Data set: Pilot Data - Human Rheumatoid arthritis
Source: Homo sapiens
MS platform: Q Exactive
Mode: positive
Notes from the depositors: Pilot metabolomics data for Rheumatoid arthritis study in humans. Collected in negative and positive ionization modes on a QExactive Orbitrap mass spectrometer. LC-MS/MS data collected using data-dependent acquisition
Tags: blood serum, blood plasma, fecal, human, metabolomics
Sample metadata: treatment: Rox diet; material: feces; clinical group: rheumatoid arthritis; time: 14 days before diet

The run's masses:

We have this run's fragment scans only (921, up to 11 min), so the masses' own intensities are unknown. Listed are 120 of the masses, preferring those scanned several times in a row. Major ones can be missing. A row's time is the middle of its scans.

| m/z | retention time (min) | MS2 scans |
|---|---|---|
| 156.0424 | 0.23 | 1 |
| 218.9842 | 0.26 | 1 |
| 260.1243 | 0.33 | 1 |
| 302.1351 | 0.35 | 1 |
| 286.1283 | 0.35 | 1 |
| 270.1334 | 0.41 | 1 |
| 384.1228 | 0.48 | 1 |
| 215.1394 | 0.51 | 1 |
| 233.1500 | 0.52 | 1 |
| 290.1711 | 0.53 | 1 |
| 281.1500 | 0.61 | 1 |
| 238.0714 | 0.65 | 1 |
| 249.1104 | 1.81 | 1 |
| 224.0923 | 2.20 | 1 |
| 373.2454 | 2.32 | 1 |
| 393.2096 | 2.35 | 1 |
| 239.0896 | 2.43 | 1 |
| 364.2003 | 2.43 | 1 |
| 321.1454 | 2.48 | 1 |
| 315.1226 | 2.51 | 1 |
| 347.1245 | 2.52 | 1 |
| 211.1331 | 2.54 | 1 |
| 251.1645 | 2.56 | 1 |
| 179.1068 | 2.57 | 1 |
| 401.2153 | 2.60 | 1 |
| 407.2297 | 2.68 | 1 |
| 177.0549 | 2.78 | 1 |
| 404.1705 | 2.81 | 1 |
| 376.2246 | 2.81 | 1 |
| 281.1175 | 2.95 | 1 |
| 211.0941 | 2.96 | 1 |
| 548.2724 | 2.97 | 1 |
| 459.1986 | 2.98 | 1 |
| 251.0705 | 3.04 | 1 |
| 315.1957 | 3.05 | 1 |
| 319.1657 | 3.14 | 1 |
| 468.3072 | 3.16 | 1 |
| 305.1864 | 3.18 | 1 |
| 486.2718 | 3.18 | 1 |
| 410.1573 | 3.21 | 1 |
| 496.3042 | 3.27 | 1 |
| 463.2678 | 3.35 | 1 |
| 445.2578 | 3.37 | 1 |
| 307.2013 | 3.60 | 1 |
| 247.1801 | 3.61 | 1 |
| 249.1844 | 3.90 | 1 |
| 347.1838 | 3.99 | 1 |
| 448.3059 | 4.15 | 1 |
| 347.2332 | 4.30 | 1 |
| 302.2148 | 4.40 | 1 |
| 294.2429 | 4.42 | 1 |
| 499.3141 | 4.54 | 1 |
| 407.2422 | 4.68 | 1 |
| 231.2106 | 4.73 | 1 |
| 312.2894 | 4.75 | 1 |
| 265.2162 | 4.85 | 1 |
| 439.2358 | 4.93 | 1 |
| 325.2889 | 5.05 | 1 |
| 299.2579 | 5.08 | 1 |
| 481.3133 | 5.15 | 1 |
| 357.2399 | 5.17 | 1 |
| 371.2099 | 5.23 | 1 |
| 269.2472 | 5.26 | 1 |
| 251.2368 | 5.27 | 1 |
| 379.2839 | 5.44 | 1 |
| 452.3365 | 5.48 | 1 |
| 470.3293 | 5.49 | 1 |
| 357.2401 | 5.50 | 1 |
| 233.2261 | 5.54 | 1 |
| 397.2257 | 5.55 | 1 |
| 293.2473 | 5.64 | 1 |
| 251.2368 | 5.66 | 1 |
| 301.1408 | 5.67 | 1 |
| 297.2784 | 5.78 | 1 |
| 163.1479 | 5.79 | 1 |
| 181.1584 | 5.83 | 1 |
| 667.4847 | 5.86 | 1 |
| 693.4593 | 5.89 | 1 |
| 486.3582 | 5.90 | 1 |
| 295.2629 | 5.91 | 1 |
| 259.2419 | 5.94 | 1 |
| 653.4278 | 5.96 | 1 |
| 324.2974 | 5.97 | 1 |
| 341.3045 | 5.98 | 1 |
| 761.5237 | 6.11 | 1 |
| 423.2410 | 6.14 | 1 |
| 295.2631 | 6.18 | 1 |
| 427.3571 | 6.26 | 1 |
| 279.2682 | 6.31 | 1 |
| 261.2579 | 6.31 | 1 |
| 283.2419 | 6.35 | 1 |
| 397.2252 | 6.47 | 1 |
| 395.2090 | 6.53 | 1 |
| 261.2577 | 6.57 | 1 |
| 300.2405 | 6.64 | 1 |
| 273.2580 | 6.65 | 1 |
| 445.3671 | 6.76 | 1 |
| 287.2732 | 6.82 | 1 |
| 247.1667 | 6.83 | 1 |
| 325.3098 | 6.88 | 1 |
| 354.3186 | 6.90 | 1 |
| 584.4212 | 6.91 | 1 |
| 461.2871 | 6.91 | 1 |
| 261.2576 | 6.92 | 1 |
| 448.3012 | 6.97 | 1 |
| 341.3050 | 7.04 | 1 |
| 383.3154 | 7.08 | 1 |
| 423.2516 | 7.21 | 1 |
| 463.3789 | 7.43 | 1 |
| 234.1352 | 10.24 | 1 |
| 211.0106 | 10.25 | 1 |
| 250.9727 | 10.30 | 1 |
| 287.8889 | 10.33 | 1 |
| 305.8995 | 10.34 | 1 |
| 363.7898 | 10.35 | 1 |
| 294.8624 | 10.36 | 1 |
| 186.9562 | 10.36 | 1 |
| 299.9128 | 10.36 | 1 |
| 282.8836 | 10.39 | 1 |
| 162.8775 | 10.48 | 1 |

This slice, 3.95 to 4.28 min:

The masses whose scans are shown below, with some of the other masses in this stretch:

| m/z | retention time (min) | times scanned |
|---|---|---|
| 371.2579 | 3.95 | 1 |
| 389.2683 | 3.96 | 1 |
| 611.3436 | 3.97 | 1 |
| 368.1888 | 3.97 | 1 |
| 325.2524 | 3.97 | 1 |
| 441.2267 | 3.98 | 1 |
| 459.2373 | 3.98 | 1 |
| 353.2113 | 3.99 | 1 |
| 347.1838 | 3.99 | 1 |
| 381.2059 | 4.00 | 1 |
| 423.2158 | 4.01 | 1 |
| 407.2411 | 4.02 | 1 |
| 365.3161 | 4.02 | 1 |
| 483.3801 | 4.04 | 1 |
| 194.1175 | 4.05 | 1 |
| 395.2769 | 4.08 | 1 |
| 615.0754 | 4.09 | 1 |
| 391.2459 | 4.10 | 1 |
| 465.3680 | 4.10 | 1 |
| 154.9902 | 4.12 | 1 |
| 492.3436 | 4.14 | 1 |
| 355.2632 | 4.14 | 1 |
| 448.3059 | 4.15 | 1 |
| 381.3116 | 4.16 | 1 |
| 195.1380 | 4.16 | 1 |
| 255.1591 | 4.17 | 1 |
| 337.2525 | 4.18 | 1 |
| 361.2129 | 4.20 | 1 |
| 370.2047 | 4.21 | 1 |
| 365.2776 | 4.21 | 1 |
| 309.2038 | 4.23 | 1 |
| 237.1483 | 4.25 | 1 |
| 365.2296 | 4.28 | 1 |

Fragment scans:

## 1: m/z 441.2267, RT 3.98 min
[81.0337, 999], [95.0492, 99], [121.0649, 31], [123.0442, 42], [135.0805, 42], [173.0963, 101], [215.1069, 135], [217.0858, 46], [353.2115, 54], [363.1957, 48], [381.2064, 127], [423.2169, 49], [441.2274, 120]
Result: Composition C26H33O6+; not identified further.
Fragment ions: m/z 81.0337 C5H5O+ | m/z 95.0492 C6H7O+ | m/z 123.0442 C7H7O2+ | m/z 135.0805 C9H11O+ | m/z 173.0963 C12H13O+ | m/z 215.1069 C14H15O2+ | m/z 217.0858 C13H13O3+ | m/z 353.2115 C23H29O3+ loss of C3H4O3 | m/z 363.1957 C24H27O3+ loss of C2H6O3 | m/z 381.2064 C24H29O4+ loss of C2H4O2 | m/z 423.2169 C26H31O5+ loss of H2O | m/z 441.2274 C26H33O6+ (precursor)

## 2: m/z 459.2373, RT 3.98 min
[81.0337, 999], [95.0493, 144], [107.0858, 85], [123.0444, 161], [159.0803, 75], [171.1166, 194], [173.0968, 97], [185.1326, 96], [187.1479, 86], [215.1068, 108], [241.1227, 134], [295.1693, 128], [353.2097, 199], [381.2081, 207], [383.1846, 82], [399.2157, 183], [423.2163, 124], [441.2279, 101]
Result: Likely formula C26H34O7 ([M+H]+, ion C26H35O7+).
Fragment ions: m/z 81.0337 C5H5O+ | m/z 95.0493 C6H7O+ | m/z 107.0858 C8H11+ | m/z 123.0444 C7H7O2+ | m/z 159.0803 C11H11O+ | m/z 171.1166 C13H15+ | m/z 173.0968 C12H13O+ | m/z 185.1326 C14H17+ | m/z 187.1479 C14H19+ | m/z 215.1068 C14H15O2+ | m/z 241.1227 C16H17O2+ | m/z 295.1693 C20H23O2+ | m/z 383.1846 C23H27O5+ loss of C3H8O2 | m/z 399.2157 C24H31O5+ loss of C2H4O2 | m/z 423.2163 C26H31O5+ loss of 2 H2O | m/z 441.2279 C26H33O6+ loss of H2O

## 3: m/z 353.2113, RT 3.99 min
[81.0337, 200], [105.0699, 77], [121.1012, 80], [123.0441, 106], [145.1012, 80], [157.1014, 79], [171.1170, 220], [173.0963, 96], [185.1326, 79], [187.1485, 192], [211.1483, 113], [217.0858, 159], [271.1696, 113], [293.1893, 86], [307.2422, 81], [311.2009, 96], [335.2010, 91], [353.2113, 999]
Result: Best ion formula, uncertain: C23H29O3+.
Fragment ions: m/z 81.0337 C5H5O+ | m/z 105.0699 C8H9+ | m/z 121.1012 C9H13+ | m/z 123.0441 C7H7O2+ | m/z 145.1012 C11H13+ | m/z 157.1014 C12H13+ | m/z 171.1170 C13H15+ | m/z 173.0963 C12H13O+ | m/z 185.1326 C14H17+ | m/z 187.1485 C14H19+ | m/z 211.1483 C16H19+ | m/z 217.0858 C13H13O3+ | m/z 271.1696 C18H23O2+ loss of C5H6O | m/z 293.1893 C21H25O+ loss of C2H4O2 | m/z 311.2009 C21H27O2+ loss of C2H2O | m/z 335.2010 C23H27O2+ loss of H2O | m/z 353.2113 C23H29O3+ (precursor)

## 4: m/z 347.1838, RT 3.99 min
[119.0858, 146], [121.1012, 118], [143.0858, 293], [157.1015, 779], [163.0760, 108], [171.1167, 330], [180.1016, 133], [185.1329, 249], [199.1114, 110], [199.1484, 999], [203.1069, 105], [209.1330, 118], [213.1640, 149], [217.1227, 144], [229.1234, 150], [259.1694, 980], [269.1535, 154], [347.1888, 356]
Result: By mass alone: 171.1167 C13H15+, 157.1015 C12H13+, 143.0858 C11H11+, 121.1012 C9H13+, 119.0858 C9H11+. Formula: undetermined. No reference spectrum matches.

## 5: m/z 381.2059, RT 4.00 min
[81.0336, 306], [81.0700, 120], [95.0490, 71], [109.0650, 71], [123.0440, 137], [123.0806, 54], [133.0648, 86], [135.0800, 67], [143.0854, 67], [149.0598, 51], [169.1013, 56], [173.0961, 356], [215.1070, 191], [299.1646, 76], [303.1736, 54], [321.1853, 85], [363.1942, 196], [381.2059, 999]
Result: Composition C24H29O4+; not identified further.
Fragment ions: m/z 81.0336 C5H5O+ | m/z 81.0700 C6H9+ | m/z 95.0490 C6H7O+ | m/z 109.0650 C7H9O+ | m/z 123.0440 C7H7O2+ | m/z 123.0806 C8H11O+ | m/z 133.0648 C9H9O+ | m/z 135.0800 C9H11O+ | m/z 143.0854 C11H11+ | m/z 149.0598 C9H9O2+ | m/z 169.1013 C13H13+ | m/z 173.0961 C12H13O+ | m/z 215.1070 C14H15O2+ | m/z 299.1646 C19H23O3+ loss of C5H6O | m/z 303.1736 C22H23O+ loss of C2H6O3 | m/z 321.1853 C22H25O2+ loss of C2H4O2 | m/z 381.2059 C24H29O4+ (precursor)

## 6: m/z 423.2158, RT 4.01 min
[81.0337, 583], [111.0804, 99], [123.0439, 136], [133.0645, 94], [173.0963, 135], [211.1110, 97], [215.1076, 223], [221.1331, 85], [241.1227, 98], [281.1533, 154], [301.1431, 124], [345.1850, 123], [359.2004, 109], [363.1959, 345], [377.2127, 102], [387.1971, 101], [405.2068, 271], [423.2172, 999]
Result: Appears at about the same time as scan 2, and together they fit one molecule, C26H34O7, as [M+H]+ there and [M+H-2H2O]+ here. So this ion is probably C26H31O5+.
Fragment ions: m/z 81.0337 C5H5O+ | m/z 111.0804 C7H11O+ | m/z 123.0439 C7H7O2+ | m/z 133.0645 C9H9O+ | m/z 173.0963 C12H13O+ | m/z 211.1110 C15H15O+ | m/z 215.1076 C14H15O2+ | m/z 221.1331 C17H17+ | m/z 241.1227 C16H17O2+ | m/z 281.1533 C19H21O2+ | m/z 301.1431 C18H21O4+ | m/z 345.1850 C24H25O2+ loss of C2H6O3 | m/z 359.2004 C25H27O2+ loss of CH2O2 + H2O | m/z 363.1959 C24H27O3+ loss of C2H4O2 | m/z 405.2068 C26H29O4+ loss of H2O | m/z 423.2172 C26H31O5+ (precursor)

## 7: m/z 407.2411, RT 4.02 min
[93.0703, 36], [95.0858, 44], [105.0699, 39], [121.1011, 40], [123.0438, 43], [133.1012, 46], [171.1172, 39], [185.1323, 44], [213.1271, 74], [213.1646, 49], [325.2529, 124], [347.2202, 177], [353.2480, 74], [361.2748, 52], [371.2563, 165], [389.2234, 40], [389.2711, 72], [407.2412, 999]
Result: Losses from the precursor: C2H4O2 to 347.2202. By mass alone: 171.1172 C13H15+, 133.1012 C10H13+, 123.0438 C7H7O2+, 121.1011 C9H13+, 105.0699 C8H9+, 95.0858 C7H11+, 93.0703 C7H9+. Formula: undetermined. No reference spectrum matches.

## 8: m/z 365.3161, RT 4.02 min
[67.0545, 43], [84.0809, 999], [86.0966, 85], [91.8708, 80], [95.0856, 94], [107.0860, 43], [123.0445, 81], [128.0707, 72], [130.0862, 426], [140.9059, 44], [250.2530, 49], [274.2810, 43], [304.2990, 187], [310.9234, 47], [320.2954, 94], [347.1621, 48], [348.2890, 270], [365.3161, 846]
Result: Best ion formula, uncertain: C22H41N2O2+.
Fragment ions: m/z 67.0545 C5H7+ | m/z 84.0809 C5H10N+ | m/z 86.0966 C5H12N+ | m/z 95.0856 C7H11+ | m/z 107.0860 C8H11+ | m/z 123.0445 C7H7O2+ | m/z 128.0707 C6H10NO2+ | m/z 130.0862 C6H12NO2+ | m/z 250.2530 C17H32N+ | m/z 304.2990 C21H38N+ loss of CH3NO2 | m/z 320.2954 C21H38NO+ loss of CH3NO | m/z 348.2890 C22H38NO2+ loss of NH3 | m/z 365.3161 C22H41N2O2+ (precursor)

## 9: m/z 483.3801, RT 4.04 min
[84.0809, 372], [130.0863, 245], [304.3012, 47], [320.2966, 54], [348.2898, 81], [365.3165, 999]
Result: By mass alone: 130.0863 C6H12NO2+, 84.0809 C5H10N+. Possible markers: 84.0809 (lysine or pipecolate immonium). Candidate ion formulas, none certain: C27H51N2O5+, score 0.37. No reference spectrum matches.

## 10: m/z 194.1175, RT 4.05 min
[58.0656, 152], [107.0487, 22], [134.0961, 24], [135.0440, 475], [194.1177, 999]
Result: [M]+ of C11H16NO2; best candidate, uncertain: (4-carboxyphenyl)methyl-trimethylazanium, C[N+](C)(C)Cc1ccc(C(=O)O)cc1.
Fragment ions: m/z 58.0656 C3H8N+ | m/z 107.0487 C7H7O+ loss of C4H9NO | m/z 134.0961 C9H12N+ loss of C2H4O2 | m/z 135.0440 C8H7O2+ loss of C3H9N | m/z 194.1177 C11H16NO2+ (precursor)
Ranked candidates for C11H16NO2 [M]+: (4-carboxyphenyl)methyl-trimethylazanium, C[N+](C)(C)Cc1ccc(C(=O)O)cc1 (0.57) | (3-carboxyphenyl)methyl-trimethylazanium, C[N+](C)(C)Cc1cccc(C(=O)O)c1 (0.06) | none of these (0.37)

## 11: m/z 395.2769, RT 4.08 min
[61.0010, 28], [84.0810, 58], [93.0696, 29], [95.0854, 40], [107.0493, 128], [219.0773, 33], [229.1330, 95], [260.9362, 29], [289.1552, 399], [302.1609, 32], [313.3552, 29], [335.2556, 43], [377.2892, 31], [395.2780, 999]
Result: Losses from the precursor: C2H4O2 to 335.2556. By mass alone: 107.0493 C7H7O+, 95.0854 C7H11+, 93.0696 C7H9+, 84.0810 C5H10N+. Formula: undetermined. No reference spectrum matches.

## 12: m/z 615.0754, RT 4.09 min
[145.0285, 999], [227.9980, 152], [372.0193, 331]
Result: [M+H]+ of C29H24Cl2N2O7S, probably Lifitegrast, CS(=O)(=O)c1cccc(CC(NC(=O)c2c(Cl)cc3c(c2Cl)CCN(C(=O)c2ccc4ccoc4c2)C3)C(=O)O)c1.
Fragment ions: m/z 145.0285 C9H5O2+ | m/z 227.9980 C10H8Cl2NO+ | m/z 372.0193 C19H12Cl2NO3+
Ranked candidates for C29H24Cl2N2O7S [M+H]+: Lifitegrast, CS(=O)(=O)c1cccc(CC(NC(=O)c2c(Cl)cc3c(c2Cl)CCN(C(=O)c2ccc4ccoc4c2)C3)C(=O)O)c1 (0.78) | none of these (0.22)

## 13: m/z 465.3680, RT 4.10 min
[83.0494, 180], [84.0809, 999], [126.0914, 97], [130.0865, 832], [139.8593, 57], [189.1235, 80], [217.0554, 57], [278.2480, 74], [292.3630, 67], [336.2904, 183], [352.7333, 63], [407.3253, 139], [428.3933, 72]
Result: Candidate ion formulas, none certain: C27H49N2O4+, score 0.87. Top candidate: [M+H]+ of C27H48N2O4. Under C27H49N2O4+: peaks explained: 336.2904 C21H38NO2+, 278.2480 C18H32NO+, 189.1235 C8H17N2O3+, 130.0865 C6H12NO2+, 126.0914 C7H12NO+, 84.0809 C5H10N+, 83.0494 C5H7O+. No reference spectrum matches.

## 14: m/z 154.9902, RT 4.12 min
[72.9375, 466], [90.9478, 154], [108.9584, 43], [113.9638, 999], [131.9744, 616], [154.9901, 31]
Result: Likely inorganic or metal-containing ion.

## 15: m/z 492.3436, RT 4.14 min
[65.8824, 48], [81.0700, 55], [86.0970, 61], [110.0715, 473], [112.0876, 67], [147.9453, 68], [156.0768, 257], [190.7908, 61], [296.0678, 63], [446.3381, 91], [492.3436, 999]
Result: Composition C27H46N3O5+; not identified further.
Fragment ions: m/z 81.0700 C6H9+ | m/z 86.0970 C5H12N+ | m/z 110.0715 C5H8N3+ | m/z 112.0876 C5H10N3+ | m/z 156.0768 C6H10N3O2+ | m/z 446.3381 C26H44N3O3+ loss of CH2O2 | m/z 492.3436 C27H46N3O5+ (precursor)

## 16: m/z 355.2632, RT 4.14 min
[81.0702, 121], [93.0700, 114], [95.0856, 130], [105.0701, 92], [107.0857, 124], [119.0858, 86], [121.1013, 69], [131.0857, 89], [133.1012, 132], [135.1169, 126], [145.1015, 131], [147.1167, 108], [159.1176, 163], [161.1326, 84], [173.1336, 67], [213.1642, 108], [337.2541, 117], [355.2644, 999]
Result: Losses from the precursor: H2O to 337.2541. By mass alone: 161.1326 C12H17+, 147.1167 C11H15+, 145.1015 C11H13+, 135.1169 C10H15+, 133.1012 C10H13+, 131.0857 C10H11+, 121.1013 C9H13+, 119.0858 C9H11+, 107.0857 C8H11+, 105.0701 C8H9+, 95.0856 C7H11+, 93.0700 C7H9+, 81.0702 C6H9+. Formula: undetermined. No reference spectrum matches.

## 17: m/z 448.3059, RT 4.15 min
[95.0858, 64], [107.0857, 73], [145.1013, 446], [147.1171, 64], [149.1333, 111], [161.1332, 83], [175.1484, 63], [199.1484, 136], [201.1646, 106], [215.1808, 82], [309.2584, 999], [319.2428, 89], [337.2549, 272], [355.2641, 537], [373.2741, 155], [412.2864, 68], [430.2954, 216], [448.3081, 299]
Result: Likely formula C26H41NO5 ([M+H]+, ion C26H42NO5+).
Fragment ions: m/z 95.0858 C7H11+ | m/z 107.0857 C8H11+ | m/z 145.1013 C11H13+ | m/z 147.1171 C11H15+ | m/z 149.1333 C11H17+ | m/z 161.1332 C12H17+ | m/z 175.1484 C13H19+ | m/z 199.1484 C15H19+ | m/z 201.1646 C15H21+ | m/z 309.2584 C23H33+ | m/z 319.2428 C24H31+ | m/z 355.2641 C24H35O2+ loss of C2H7NO3 | m/z 373.2741 C24H37O3+ loss of C2H5NO2 | m/z 430.2954 C26H40NO4+ loss of H2O | m/z 448.3081 C26H42NO5+ (precursor)
Ranked candidates for C26H41NO5 [M+H]+: CC(CCC(=O)NCC(=O)O)C1CCC2C3CCC4CC(O)CCC4(C)C3CC(=O)C12C (in silico) (0.16) | none of these (0.84)

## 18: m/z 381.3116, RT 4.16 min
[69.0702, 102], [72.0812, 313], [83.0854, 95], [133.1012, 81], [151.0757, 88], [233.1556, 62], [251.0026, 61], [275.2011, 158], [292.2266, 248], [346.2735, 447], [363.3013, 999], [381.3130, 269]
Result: Likely formula C22H40N2O3 ([M+H]+, ion C22H41N2O3+).
Fragment ions: m/z 69.0702 C5H9+ | m/z 72.0812 C4H10N+ | m/z 83.0854 C6H11+ | m/z 133.1012 C10H13+ | m/z 151.0757 C9H11O2+ | m/z 292.2266 C18H30NO2+ loss of C4H11NO | m/z 346.2735 C22H36NO2+ loss of H2O + NH3 | m/z 363.3013 C22H39N2O2+ loss of H2O | m/z 381.3130 C22H41N2O3+ (precursor)

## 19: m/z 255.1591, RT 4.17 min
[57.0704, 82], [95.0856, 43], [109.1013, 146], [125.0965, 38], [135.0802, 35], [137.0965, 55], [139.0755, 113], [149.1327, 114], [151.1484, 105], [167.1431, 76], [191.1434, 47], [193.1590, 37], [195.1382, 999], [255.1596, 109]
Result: Composition C14H23O4+; not identified further.
Fragment ions: m/z 57.0704 C4H9+ | m/z 95.0856 C7H11+ | m/z 109.1013 C8H13+ | m/z 137.0965 C9H13O+ | m/z 139.0755 C8H11O2+ | m/z 149.1327 C11H17+ | m/z 151.1484 C11H19+ | m/z 167.1431 C11H19O+ loss of C3H4O3 | m/z 191.1434 C13H19O+ loss of CH2O2 + H2O | m/z 195.1382 C12H19O2+ loss of C2H4O2 | m/z 255.1596 C14H23O4+ (precursor)

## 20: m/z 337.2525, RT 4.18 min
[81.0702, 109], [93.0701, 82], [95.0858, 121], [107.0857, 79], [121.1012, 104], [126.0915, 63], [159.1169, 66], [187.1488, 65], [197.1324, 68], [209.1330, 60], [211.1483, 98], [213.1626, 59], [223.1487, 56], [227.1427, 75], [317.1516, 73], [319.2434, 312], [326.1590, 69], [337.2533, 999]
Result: Best ion formula, uncertain: C24H33O+.
Fragment ions: m/z 81.0702 C6H9+ | m/z 93.0701 C7H9+ | m/z 95.0858 C7H11+ | m/z 107.0857 C8H11+ | m/z 121.1012 C9H13+ | m/z 159.1169 C12H15+ | m/z 187.1488 C14H19+ | m/z 197.1324 C15H17+ | m/z 209.1330 C16H17+ | m/z 211.1483 C16H19+ | m/z 223.1487 C17H19+ | m/z 227.1427 C16H19O+ | m/z 337.2533 C24H33O+ (precursor)

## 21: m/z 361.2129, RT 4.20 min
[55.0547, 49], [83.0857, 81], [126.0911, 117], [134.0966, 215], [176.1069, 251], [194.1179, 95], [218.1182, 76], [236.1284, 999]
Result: By mass alone: 134.0966 C9H12N+, 126.0911 C7H12NO+, 83.0857 C6H11+. Candidate ion formulas, none certain: C20H29N2O4+, score 0.22. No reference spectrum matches.

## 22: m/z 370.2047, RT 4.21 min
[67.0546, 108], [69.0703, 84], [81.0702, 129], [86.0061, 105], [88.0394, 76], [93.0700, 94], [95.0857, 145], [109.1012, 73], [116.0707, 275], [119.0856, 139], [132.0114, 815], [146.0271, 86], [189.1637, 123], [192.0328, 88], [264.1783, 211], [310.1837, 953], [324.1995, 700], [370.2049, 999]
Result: Likely formula C19H31NO4S ([M+H]+, ion C19H32NO4S+).
Fragment ions: m/z 67.0546 C5H7+ | m/z 69.0703 C5H9+ | m/z 81.0702 C6H9+ | m/z 86.0061 C3H4NS+ | m/z 88.0394 C3H6NO2+ | m/z 93.0700 C7H9+ | m/z 95.0857 C7H11+ | m/z 109.1012 C8H13+ | m/z 116.0707 C5H10NO2+ | m/z 119.0856 C9H11+ | m/z 132.0114 C4H6NO2S+ | m/z 146.0271 C5H8NO2S+ | m/z 189.1637 C14H21+ | m/z 192.0328 C6H10NO4S+ | m/z 264.1783 C16H26NS+ | m/z 310.1837 C17H28NO2S+ loss of C2H4O2 | m/z 324.1995 C18H30NO2S+ loss of CH2O2 | m/z 370.2049 C19H32NO4S+ (precursor)

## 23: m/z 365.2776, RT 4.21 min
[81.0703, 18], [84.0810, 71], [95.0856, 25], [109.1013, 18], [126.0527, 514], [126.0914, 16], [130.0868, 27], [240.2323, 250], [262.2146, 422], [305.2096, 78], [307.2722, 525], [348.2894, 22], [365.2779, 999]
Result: Lauramidopropyl betaine, CCCCCCCCCCCC(=O)NCCC[N+](C)(C)CC(=O)[O-] or a close isomer (C19H38N2O3, [M+Na]+). Likely class: Carboxylic acids and derivatives.
Fragment ions: m/z 84.0810 C5H10N+ | m/z 95.0856 C7H11+ | m/z 126.0527 C4H9NNaO2+ | m/z 130.0868 C6H12NO2+ | m/z 240.2323 C15H30NO+ | m/z 262.2146 C15H29NNaO+ | m/z 305.2096 C17H30NaO3+ loss of C2H8N2 | m/z 307.2722 C17H36N2NaO+ loss of C2H2O2 | m/z 365.2779 C19H38N2NaO3+ (precursor)

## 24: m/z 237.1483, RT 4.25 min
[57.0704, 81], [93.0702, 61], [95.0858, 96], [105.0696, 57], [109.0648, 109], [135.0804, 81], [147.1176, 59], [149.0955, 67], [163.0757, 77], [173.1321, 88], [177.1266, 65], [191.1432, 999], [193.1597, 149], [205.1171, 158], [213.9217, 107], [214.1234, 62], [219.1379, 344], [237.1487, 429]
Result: Likely formula C14H20O3 ([M+H]+, ion C14H21O3+).
Fragment ions: m/z 57.0704 C4H9+ | m/z 93.0702 C7H9+ | m/z 95.0858 C7H11+ | m/z 105.0696 C8H9+ | m/z 109.0648 C7H9O+ | m/z 135.0804 C9H11O+ | m/z 147.1176 C11H15+ loss of C3H6O3 | m/z 149.0955 C10H13O+ loss of C4H8O2 | m/z 163.0757 C10H11O2+ loss of C4H10O | m/z 173.1321 C13H17+ loss of CH2O2 + H2O | m/z 177.1266 C12H17O+ loss of C2H4O2 | m/z 191.1432 C13H19O+ loss of CH2O2 | m/z 193.1597 C13H21O+ loss of CO2 | m/z 219.1379 C14H19O2+ loss of H2O | m/z 237.1487 C14H21O3+ (precursor)

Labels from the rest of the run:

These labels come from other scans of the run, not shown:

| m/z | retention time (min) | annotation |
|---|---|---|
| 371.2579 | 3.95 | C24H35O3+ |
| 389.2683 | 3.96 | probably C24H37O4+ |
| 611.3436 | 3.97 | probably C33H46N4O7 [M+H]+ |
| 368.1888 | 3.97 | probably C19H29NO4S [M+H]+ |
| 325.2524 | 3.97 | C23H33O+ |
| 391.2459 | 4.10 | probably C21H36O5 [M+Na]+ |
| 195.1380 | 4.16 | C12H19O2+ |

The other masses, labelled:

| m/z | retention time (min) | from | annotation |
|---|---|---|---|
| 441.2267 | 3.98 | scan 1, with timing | probably [M+H-H2O]+ of the molecule that gives 459.2373 (C26H34O7) |
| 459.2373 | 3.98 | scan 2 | probably C26H34O7 [M+H]+ |
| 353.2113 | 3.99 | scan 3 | tentatively C23H29O3+ |
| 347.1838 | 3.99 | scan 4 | unknown |
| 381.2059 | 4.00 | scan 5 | C24H29O4+ |
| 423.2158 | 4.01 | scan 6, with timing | probably [M+H-2H2O]+ of the molecule that gives 459.2373 (C26H34O7) |
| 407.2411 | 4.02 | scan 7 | unknown |
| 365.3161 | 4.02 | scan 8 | tentatively C22H41N2O2+ |
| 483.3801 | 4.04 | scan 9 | unknown |
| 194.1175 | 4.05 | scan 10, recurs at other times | tentatively (4-carboxyphenyl)methyl-trimethylazanium, C11H16NO2 [M]+, usually a lab contaminant (perhaps background, or a peak's tail) |
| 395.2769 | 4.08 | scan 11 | unknown |
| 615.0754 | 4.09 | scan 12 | likely Lifitegrast, C29H24Cl2N2O7S [M+H]+ |
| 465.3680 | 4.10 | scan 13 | unknown |
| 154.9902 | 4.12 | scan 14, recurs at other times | probably an inorganic or metal-containing ion (perhaps background, or a peak's tail) |
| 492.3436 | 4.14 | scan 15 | C27H46N3O5+ |
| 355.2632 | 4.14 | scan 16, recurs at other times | unknown (perhaps background, or a peak's tail) |
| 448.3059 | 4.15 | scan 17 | probably C26H41NO5 [M+H]+ |
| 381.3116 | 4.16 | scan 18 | probably C22H40N2O3 [M+H]+ |
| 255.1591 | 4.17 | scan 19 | C14H23O4+ |
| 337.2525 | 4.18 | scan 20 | tentatively C24H33O+ |
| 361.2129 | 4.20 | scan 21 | unknown |
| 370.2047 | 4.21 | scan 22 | probably C19H31NO4S [M+H]+ |
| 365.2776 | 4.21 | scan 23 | Lauramidopropyl betaine or an isomer, C19H38N2O3 [M+Na]+, usually a lab contaminant |
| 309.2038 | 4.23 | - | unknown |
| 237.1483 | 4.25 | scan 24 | probably C14H20O3 [M+H]+ |
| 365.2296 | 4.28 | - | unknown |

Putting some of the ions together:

- At 3.98 min, 3 masses probably come from one molecule, C26H34O7: 459.2373 [M+H]+, 441.2267 [M+H-H2O]+ and 423.2158 [M+H-2H2O]+.